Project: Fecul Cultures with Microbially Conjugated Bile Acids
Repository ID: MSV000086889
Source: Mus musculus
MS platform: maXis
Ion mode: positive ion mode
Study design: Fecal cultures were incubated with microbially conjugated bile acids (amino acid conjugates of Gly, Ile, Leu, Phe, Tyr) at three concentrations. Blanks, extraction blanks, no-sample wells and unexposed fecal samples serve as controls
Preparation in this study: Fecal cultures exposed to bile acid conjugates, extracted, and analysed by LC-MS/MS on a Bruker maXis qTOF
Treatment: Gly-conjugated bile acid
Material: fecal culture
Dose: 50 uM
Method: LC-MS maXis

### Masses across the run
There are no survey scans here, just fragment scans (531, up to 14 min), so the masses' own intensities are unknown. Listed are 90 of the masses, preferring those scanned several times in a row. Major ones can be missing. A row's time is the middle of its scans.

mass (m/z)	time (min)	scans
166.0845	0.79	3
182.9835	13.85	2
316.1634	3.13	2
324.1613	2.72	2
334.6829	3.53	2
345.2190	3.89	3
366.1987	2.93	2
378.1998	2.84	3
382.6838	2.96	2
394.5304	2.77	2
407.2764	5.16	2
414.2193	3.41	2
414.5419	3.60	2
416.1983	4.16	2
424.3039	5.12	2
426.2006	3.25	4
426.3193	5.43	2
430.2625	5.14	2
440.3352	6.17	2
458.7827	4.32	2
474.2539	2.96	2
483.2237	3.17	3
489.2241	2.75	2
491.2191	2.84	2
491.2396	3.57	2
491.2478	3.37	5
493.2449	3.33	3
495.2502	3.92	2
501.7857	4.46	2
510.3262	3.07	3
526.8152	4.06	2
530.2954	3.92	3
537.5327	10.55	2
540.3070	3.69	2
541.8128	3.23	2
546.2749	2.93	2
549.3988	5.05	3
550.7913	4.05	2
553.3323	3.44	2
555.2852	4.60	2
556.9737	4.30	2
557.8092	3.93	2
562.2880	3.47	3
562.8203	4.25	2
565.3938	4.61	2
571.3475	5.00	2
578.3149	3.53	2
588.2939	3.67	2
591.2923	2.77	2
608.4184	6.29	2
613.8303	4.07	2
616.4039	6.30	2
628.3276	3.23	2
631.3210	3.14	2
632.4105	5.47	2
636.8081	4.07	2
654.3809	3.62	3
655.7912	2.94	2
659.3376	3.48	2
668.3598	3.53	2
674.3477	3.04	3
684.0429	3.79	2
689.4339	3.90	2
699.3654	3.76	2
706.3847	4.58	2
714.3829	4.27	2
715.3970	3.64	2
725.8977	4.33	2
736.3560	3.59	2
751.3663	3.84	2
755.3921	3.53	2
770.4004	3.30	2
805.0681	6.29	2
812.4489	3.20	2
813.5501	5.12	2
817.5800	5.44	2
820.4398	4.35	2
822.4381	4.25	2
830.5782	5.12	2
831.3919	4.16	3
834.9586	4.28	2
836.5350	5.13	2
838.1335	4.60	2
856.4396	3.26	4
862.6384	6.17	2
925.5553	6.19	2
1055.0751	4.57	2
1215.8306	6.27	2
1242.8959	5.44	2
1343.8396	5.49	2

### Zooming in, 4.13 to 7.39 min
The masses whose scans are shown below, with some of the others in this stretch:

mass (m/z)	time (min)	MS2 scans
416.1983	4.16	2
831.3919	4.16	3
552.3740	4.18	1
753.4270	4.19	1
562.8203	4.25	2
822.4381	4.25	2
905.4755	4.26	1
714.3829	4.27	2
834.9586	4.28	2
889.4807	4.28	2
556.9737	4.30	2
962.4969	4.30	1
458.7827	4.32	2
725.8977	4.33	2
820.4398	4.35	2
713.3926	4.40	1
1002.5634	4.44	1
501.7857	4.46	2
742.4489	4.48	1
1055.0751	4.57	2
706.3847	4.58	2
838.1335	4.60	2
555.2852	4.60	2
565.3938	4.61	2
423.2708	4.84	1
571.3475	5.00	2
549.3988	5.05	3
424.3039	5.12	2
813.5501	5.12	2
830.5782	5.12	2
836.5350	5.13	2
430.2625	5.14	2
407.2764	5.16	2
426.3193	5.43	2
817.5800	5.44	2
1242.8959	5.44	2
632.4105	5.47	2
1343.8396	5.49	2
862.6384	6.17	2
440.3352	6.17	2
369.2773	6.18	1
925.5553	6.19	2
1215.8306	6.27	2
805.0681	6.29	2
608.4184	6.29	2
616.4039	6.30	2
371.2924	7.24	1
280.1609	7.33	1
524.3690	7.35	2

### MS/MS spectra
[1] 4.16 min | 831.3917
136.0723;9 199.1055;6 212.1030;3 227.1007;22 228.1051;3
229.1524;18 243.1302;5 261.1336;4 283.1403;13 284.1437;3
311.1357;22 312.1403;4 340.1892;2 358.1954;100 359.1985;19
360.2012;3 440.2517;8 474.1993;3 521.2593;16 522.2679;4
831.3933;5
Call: [M+H]+ of C43H54N6O11; a weak lead is CC(C)CC(NC(=O)C(CCC(=O)O)NC(=O)C1CCCN1C(=O)C(Cc1ccc(O)cc1)NC(=O)C(Cc1ccccc1)NC(=O)C(N)Cc1ccc(O)cc1)C(=O)O or something close to it. Estimated probability 0.52. Class: Polypeptides.
Ranked candidates for C43H54N6O11 [M+H]+:
  CC(C)CC(NC(=O)C(CCC(=O)O)NC(=O)C1CCCN1C(=O)C(Cc1ccc(O)cc1)NC(=O)C(Cc1ccccc1)NC(=O)C(N)Cc1ccc(O)cc1)C(=O)O 0.38
  other 0.62
Fragment ions:
  199.1055: C9H15N2O3+
  229.1524: C11H21N2O3+
  283.1403: C17H19N2O2+
  311.1357: C18H19N2O3+
  831.3933: C43H55N6O11+ (precursor)

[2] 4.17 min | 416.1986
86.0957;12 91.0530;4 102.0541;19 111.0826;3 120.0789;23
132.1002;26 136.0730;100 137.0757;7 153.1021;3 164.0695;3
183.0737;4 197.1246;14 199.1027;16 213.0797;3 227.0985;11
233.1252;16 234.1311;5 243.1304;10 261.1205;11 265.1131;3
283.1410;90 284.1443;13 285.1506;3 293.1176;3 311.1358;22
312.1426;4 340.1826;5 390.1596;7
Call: Fragments with one fitting formula: 102.0541 C4H8NO2+, 86.0957 C5H12N+. No formula scored well. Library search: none.

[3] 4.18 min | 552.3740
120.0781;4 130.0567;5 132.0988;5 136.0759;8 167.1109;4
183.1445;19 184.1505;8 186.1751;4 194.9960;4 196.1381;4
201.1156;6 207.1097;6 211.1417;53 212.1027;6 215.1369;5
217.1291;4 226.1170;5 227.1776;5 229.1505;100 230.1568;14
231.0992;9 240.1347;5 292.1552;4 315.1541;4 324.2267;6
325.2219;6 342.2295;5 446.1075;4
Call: Best ion formula, uncertain: C28H50N5O6+. Estimated probability 0.64.
Ranked candidates for C28H49N5O6 [M+H]+:
  CCC(C)C(N)C(=O)N1CCCC1C(=O)NC(C(=O)N1CCCC1C(=O)NC(C(=O)O)C(C)CC)C(C)CC (in silico) 0.13
  other 0.87
Fragment ions:
  120.0781: C8H10N+
  136.0759: C8H10NO+
  167.1109: C4H15N4O3+
  196.1381: C5H18N5O3+
  207.1097: C11H15N2O2+
  211.1417: C11H19N2O2+
  215.1369: C10H19N2O3+
  226.1170: C10H16N3O3+
  227.1776: C17H23+
  231.0992: C14H15O3+
  292.1552: C17H18N5+
  315.1541: C14H23N2O6+
  324.2267: C17H30N3O3+
  325.2219: C16H29N4O3+
  342.2295: C12H32N5O6+

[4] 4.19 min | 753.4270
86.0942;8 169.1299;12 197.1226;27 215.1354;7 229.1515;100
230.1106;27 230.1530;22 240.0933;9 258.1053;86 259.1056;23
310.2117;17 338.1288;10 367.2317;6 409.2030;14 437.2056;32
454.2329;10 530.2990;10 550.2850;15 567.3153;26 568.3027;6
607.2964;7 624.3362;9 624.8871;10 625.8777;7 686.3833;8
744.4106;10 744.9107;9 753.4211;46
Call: Fragments with one fitting formula: 86.0942 C5H12N+. No formula scored well. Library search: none.

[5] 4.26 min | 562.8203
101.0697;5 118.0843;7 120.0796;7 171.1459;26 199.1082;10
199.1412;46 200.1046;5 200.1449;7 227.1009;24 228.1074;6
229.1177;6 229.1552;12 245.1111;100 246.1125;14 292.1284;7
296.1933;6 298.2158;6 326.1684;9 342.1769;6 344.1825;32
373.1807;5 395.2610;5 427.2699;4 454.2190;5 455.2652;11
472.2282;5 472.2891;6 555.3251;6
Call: Fragments with one fitting formula: 120.0796 C8H10N+, 118.0843 C5H12NO2+, 101.0697 C4H9N2O+. No formula scored well. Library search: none.

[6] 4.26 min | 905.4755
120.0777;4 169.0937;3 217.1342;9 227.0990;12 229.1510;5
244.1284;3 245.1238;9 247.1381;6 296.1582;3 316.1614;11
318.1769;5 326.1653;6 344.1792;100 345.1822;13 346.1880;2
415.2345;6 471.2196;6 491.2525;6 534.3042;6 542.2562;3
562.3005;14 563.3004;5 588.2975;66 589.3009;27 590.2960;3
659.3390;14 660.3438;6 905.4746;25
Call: [M+H]+ of C46H64N8O11; a weak lead is CC(NC(=O)C(NC(=O)C(N)Cc1ccccc1)C(C)C)C(=O)N1CCCC1C(=O)NC(Cc1ccccc1)C(=O)N1CCCC1C(=O)NC(CCC(=O)O)C(=O)NC(C(=O)O)C(C)C or something close to it. Estimated probability 0.65. Class: Carboxylic acids and derivatives.

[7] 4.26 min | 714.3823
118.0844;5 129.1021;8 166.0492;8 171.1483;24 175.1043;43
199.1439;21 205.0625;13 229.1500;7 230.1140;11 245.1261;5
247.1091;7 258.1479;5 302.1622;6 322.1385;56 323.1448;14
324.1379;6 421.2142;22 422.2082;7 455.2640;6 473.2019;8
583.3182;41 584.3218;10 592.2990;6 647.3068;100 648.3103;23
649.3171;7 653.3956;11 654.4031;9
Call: Fragments with one fitting formula: 129.1021 C6H13N2O+, 118.0844 C5H12NO2+. No formula scored well. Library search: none.

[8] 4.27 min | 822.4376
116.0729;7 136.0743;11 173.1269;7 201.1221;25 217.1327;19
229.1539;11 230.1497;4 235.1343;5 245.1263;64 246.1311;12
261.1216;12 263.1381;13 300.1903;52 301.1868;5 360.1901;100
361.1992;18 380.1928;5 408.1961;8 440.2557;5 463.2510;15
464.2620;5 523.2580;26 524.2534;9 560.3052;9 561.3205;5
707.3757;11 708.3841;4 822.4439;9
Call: Likely formula C42H59N7O10 ([M+H]+, ion C42H60N7O10+). Estimated probability 0.87. Class: Carboxylic acids and derivatives.
Ranked candidates for C42H59N7O10 [M+H]+:
  CC(C)CC(NC(=O)C(N)CO)C(=O)NC(C(=O)NC(Cc1ccc(O)cc1)C(=O)N1CCCC1C(=O)NC(Cc1ccccc1)C(=O)N1CCCC1C(=O)O)C(C)C (in silico) 0.11
  CCC(C)C(NC(=O)C(N)CO)C(=O)NC(C(=O)NC(Cc1ccc(O)cc1)C(=O)N1CCCC1C(=O)NC(Cc1ccccc1)C(=O)N1CCCC1C(=O)O)C(C)C (in silico) 0.04
  other 0.85
Fragment ions:
  136.0743: C8H10NO+
  173.1269: C8H17N2O2+
  201.1221: C9H17N2O3+
  217.1327: C13H17N2O+
  229.1539: C11H21N2O3+
  245.1263: C14H17N2O2+
  261.1216: C14H17N2O3+

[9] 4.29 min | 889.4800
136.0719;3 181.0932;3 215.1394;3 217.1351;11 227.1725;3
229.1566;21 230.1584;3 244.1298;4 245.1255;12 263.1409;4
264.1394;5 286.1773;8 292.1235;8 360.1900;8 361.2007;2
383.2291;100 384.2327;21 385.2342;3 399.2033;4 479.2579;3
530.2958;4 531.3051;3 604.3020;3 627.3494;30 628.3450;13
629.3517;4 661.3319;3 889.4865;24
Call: [M+H]+ of C46H64N8O10; a weak lead is CCC(C)C(NC(=O)C1CCCN1C(=O)CNC(=O)C1CCCN1C(=O)C(Cc1ccccc1)NC(=O)C1CCCN1C(=O)C(Cc1ccc(O)cc1)NC(=O)C(N)C(C)C)C(=O)O or something close to it. Estimated probability 0.51. Class: Carboxylic acids and derivatives.
Ranked candidates for C46H64N8O10 [M+H]+:
  CCC(C)C(NC(=O)C1CCCN1C(=O)CNC(=O)C1CCCN1C(=O)C(Cc1ccccc1)NC(=O)C1CCCN1C(=O)C(Cc1ccc(O)cc1)NC(=O)C(N)C(C)C)C(=O)O 0.38
  other 0.62
Fragment ions:
  229.1566: C16H21O+
  292.1235: C9H18N5O6+

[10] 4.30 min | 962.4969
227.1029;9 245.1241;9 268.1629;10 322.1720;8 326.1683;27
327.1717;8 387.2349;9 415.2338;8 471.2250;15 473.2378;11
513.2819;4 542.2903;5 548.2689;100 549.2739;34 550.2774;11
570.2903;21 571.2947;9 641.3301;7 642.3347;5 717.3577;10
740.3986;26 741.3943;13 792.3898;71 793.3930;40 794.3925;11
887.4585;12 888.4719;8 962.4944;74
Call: Likely formula C48H67N9O12 ([M+H]+, ion C48H68N9O12+). Estimated probability 0.84. Class: Carboxylic acids and derivatives.
Ranked candidates for C48H67N9O12 [M+H]+:
  CC(NC(=O)C(N)C(C)C)C(=O)N1CCCC1C(=O)NC(Cc1ccccc1)C(=O)N1CCCC1C(=O)NC(CCC(=O)O)C(=O)NC(C(=O)NC(Cc1ccccc1)C(=O)NCC(=O)O)C(C)C (in silico) 0.14
  other 0.86
Fragment ions:
  887.4585: C46H63N8O10+ (C2H5NO2 lost)
  962.4944: C48H68N9O12+ (precursor)

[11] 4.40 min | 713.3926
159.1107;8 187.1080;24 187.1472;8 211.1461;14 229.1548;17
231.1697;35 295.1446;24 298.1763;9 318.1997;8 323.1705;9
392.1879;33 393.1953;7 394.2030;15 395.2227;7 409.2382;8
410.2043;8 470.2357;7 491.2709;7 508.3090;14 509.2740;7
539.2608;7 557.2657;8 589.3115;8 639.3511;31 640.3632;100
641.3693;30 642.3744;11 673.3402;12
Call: No formula scored well. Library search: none.

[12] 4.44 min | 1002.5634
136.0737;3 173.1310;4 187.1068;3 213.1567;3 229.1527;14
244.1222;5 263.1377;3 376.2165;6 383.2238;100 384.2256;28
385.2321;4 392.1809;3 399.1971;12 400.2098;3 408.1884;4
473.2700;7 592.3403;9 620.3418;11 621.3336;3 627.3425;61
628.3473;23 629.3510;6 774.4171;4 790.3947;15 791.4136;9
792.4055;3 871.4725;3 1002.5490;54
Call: Likely formula C52H75N9O11 ([M+H]+, ion C52H76N9O11+). Estimated probability 0.85.
Fragment ions:
  229.1527: C11H21N2O3+
  1002.5490: C52H76N9O11+ (precursor)

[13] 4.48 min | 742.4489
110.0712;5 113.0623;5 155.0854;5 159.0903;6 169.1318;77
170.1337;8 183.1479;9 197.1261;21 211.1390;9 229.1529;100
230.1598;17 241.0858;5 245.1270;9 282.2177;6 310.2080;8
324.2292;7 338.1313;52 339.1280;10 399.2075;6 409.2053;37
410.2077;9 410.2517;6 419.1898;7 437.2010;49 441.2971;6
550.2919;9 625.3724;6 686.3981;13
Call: Best ion formula, uncertain: C38H60N7O8+. Estimated probability 0.63.
Fragment ions:
  110.0712: C5H8N3+
  155.0854: C12H11+
  159.0903: C10H11N2+
  169.1318: C9H17N2O+
  183.1479: C10H19N2O+
  197.1261: C10H17N2O2+
  211.1390: C6H19N4O4+
  229.1529: C11H21N2O3+
  230.1598: C9H20N5O2+
  245.1270: C14H17N2O2+

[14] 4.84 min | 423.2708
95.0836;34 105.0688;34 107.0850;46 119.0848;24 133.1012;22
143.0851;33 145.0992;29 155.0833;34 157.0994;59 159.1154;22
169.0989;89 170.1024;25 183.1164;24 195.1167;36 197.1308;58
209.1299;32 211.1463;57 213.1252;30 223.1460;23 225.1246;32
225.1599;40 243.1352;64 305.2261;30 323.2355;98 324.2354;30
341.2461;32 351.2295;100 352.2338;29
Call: Best ion formula, uncertain: C24H39O6+. Estimated probability 0.80. Class: Steroids and steroid derivatives.
Fragment ions:
  95.0836: C7H11+
  105.0688: C8H9+
  107.0850: C8H11+
  119.0848: C9H11+
  133.1012: C10H13+
  143.0851: C11H11+
  145.0992: C11H13+
  155.0833: C12H11+
  157.0994: C12H13+
  159.1154: C12H15+
  169.0989: C13H13+
  183.1164: C14H15+
  195.1167: C15H15+
  197.1308: C15H17+
  209.1299: C16H17+
  211.1463: C16H19+
  213.1252: C15H17O+
  223.1460: C17H19+
  225.1246: C16H17O+
  225.1599: C17H21+
  305.2261: C23H29+
  323.2355: C23H31O+
  341.2461: C23H33O2+
  351.2295: C24H31O2+

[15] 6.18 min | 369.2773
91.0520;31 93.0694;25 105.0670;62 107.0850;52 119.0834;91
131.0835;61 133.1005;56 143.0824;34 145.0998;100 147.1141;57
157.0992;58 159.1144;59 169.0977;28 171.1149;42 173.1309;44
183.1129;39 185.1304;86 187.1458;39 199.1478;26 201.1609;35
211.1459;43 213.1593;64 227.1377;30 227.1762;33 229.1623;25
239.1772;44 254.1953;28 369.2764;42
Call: The ion is C25H37O2+. Estimated probability 1.00. Class: Steroids and steroid derivatives. Possibly formed in the source.
Fragment ions:
  91.0520: C7H7+
  93.0694: C7H9+
  107.0850: C8H11+
  119.0834: C9H11+
  131.0835: C10H11+
  133.1005: C10H13+
  145.0998: C11H13+
  147.1141: C11H15+
  157.0992: C12H13+
  159.1144: C12H15+
  171.1149: C13H15+
  173.1309: C13H17+
  185.1304: C14H17+
  187.1458: C14H19+
  199.1478: C15H19+
  201.1609: C15H21+
  211.1459: C16H19+
  227.1762: C17H23+
  239.1772: C18H23+
  369.2764: C25H37O2+ (precursor)

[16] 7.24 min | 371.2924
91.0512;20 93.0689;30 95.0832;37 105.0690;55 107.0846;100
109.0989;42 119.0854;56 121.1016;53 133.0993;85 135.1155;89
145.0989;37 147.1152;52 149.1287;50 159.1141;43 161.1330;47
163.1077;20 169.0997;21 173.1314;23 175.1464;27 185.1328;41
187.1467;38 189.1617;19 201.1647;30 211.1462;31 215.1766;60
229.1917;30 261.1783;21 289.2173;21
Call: The ion is C25H39O2+. Estimated probability 1.00. Class: Steroids and steroid derivatives.
Fragment ions:
  93.0689: C7H9+
  95.0832: C7H11+
  105.0690: C8H9+
  107.0846: C8H11+
  109.0989: C8H13+
  119.0854: C9H11+
  133.0993: C10H13+
  135.1155: C10H15+
  145.0989: C11H13+
  147.1152: C11H15+
  159.1141: C12H15+
  169.0997: C13H13+
  173.1314: C13H17+
  175.1464: C13H19+
  187.1467: C14H19+
  189.1617: C14H21+
  211.1462: C16H19+
  215.1766: C16H23+
  229.1917: C17H25+

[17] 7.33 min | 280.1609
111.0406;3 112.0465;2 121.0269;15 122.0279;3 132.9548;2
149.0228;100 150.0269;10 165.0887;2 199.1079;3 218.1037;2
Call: [M+H]+ of C16H22O4; a weak lead is Butyl isobutyl phthalate, CCCCOC(=O)c1ccccc1C(=O)OCC(C)C or something close to it. The selected precursor is its M+1 isotope peak. Estimated probability 0.51.

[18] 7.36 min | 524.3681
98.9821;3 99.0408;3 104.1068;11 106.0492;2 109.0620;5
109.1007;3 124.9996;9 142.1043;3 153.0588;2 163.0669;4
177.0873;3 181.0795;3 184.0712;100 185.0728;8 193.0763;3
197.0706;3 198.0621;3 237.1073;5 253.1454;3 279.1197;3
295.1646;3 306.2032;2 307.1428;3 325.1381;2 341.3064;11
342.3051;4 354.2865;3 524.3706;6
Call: Lipid: LPC 18:0 (C26H54NO7P, [M+H]+).
Fragment ions:
  104.1068: C5H14NO+
  124.9996: C2H6O4P+
  184.0712: C5H15NO4P+
  524.3706: C26H55NO7P+ (precursor)

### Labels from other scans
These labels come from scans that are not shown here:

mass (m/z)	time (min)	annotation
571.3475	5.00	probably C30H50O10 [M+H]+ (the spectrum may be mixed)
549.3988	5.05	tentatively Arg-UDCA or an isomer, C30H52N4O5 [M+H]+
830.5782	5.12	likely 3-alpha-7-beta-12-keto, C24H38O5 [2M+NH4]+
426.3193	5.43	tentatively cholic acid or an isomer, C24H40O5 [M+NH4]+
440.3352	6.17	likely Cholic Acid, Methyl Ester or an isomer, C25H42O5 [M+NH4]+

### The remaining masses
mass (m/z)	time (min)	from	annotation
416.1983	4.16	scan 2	no label
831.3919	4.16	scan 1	tentatively CC(C)CC(NC(=O)C(CCC(=O)O)NC(=O)C1CCCN1C(=O)C(Cc1ccc(O)cc1)NC(=O)C(Cc1ccccc1)NC(=O)C(N)Cc1ccc(O)cc1)C(=O)O or an isomer, C43H54N6O11 [M+H]+
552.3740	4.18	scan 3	tentatively C28H50N5O6+
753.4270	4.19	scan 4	no label
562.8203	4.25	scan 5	no label
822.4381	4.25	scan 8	probably C42H59N7O10 [M+H]+
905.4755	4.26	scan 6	tentatively CC(NC(=O)C(NC(=O)C(N)Cc1ccccc1)C(C)C)C(=O)N1CCCC1C(=O)NC(Cc1ccccc1)C(=O)N1CCCC1C(=O)NC(CCC(=O)O)C(=O)NC(C(=O)O)C(C)C or an isomer, C46H64N8O11 [M+H]+
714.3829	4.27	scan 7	no label
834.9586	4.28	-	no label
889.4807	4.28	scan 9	tentatively CCC(C)C(NC(=O)C1CCCN1C(=O)CNC(=O)C1CCCN1C(=O)C(Cc1ccccc1)NC(=O)C1CCCN1C(=O)C(Cc1ccc(O)cc1)NC(=O)C(N)C(C)C)C(=O)O or an isomer, C46H64N8O10 [M+H]+
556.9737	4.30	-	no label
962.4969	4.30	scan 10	probably C48H67N9O12 [M+H]+
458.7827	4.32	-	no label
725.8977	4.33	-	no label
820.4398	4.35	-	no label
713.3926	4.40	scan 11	no label
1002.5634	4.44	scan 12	probably C52H75N9O11 [M+H]+
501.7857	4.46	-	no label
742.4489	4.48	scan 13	tentatively C38H60N7O8+
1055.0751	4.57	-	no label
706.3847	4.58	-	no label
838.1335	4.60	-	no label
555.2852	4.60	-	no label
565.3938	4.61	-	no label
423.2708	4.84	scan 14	tentatively C24H39O6+
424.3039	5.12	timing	probably [M+NH4]+ of the molecule that gives 830.5782 (likely 3-alpha-7-beta-12-keto)
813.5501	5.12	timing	probably [2M+H]+ of the molecule that gives 830.5782 (likely 3-alpha-7-beta-12-keto)
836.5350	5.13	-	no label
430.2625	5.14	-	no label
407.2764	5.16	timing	probably [M+H]+ of the molecule that gives 830.5782 (likely 3-alpha-7-beta-12-keto)
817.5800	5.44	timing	probably [2M+H]+ of the molecule that gives 426.3193 (tentatively cholic acid or an isomer)
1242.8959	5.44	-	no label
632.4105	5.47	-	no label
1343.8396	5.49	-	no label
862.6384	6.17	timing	probably [2M+NH4]+ of the molecule that gives 440.3352 (likely Cholic Acid, Methyl Ester or an isomer)
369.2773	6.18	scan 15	C25H37O2+
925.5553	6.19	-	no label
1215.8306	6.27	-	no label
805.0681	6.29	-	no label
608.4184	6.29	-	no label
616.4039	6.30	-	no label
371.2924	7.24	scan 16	C25H39O2+
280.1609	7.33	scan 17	perhaps an isotope peak of C16H23O4+
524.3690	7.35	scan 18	LPC 18:0, C26H54NO7P [M+H]+

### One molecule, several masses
- At 5.12 min, 4 masses probably come from one molecule, likely 3-alpha-7-beta-12-keto (C24H38O5): 830.5782 [2M+NH4]+, 407.2764 [M+H]+, 424.3039 [M+NH4]+ and 813.5501 [2M+H]+.
- At 5.43 min, 2 masses probably come from one molecule, tentatively cholic acid or an isomer (C24H40O5): 426.3193 [M+NH4]+ and 817.5800 [2M+H]+.
- At 6.17 min, 2 masses probably come from one molecule, likely Cholic Acid, Methyl Ester or an isomer (C25H42O5): 440.3352 [M+NH4]+ and 862.6384 [2M+NH4]+.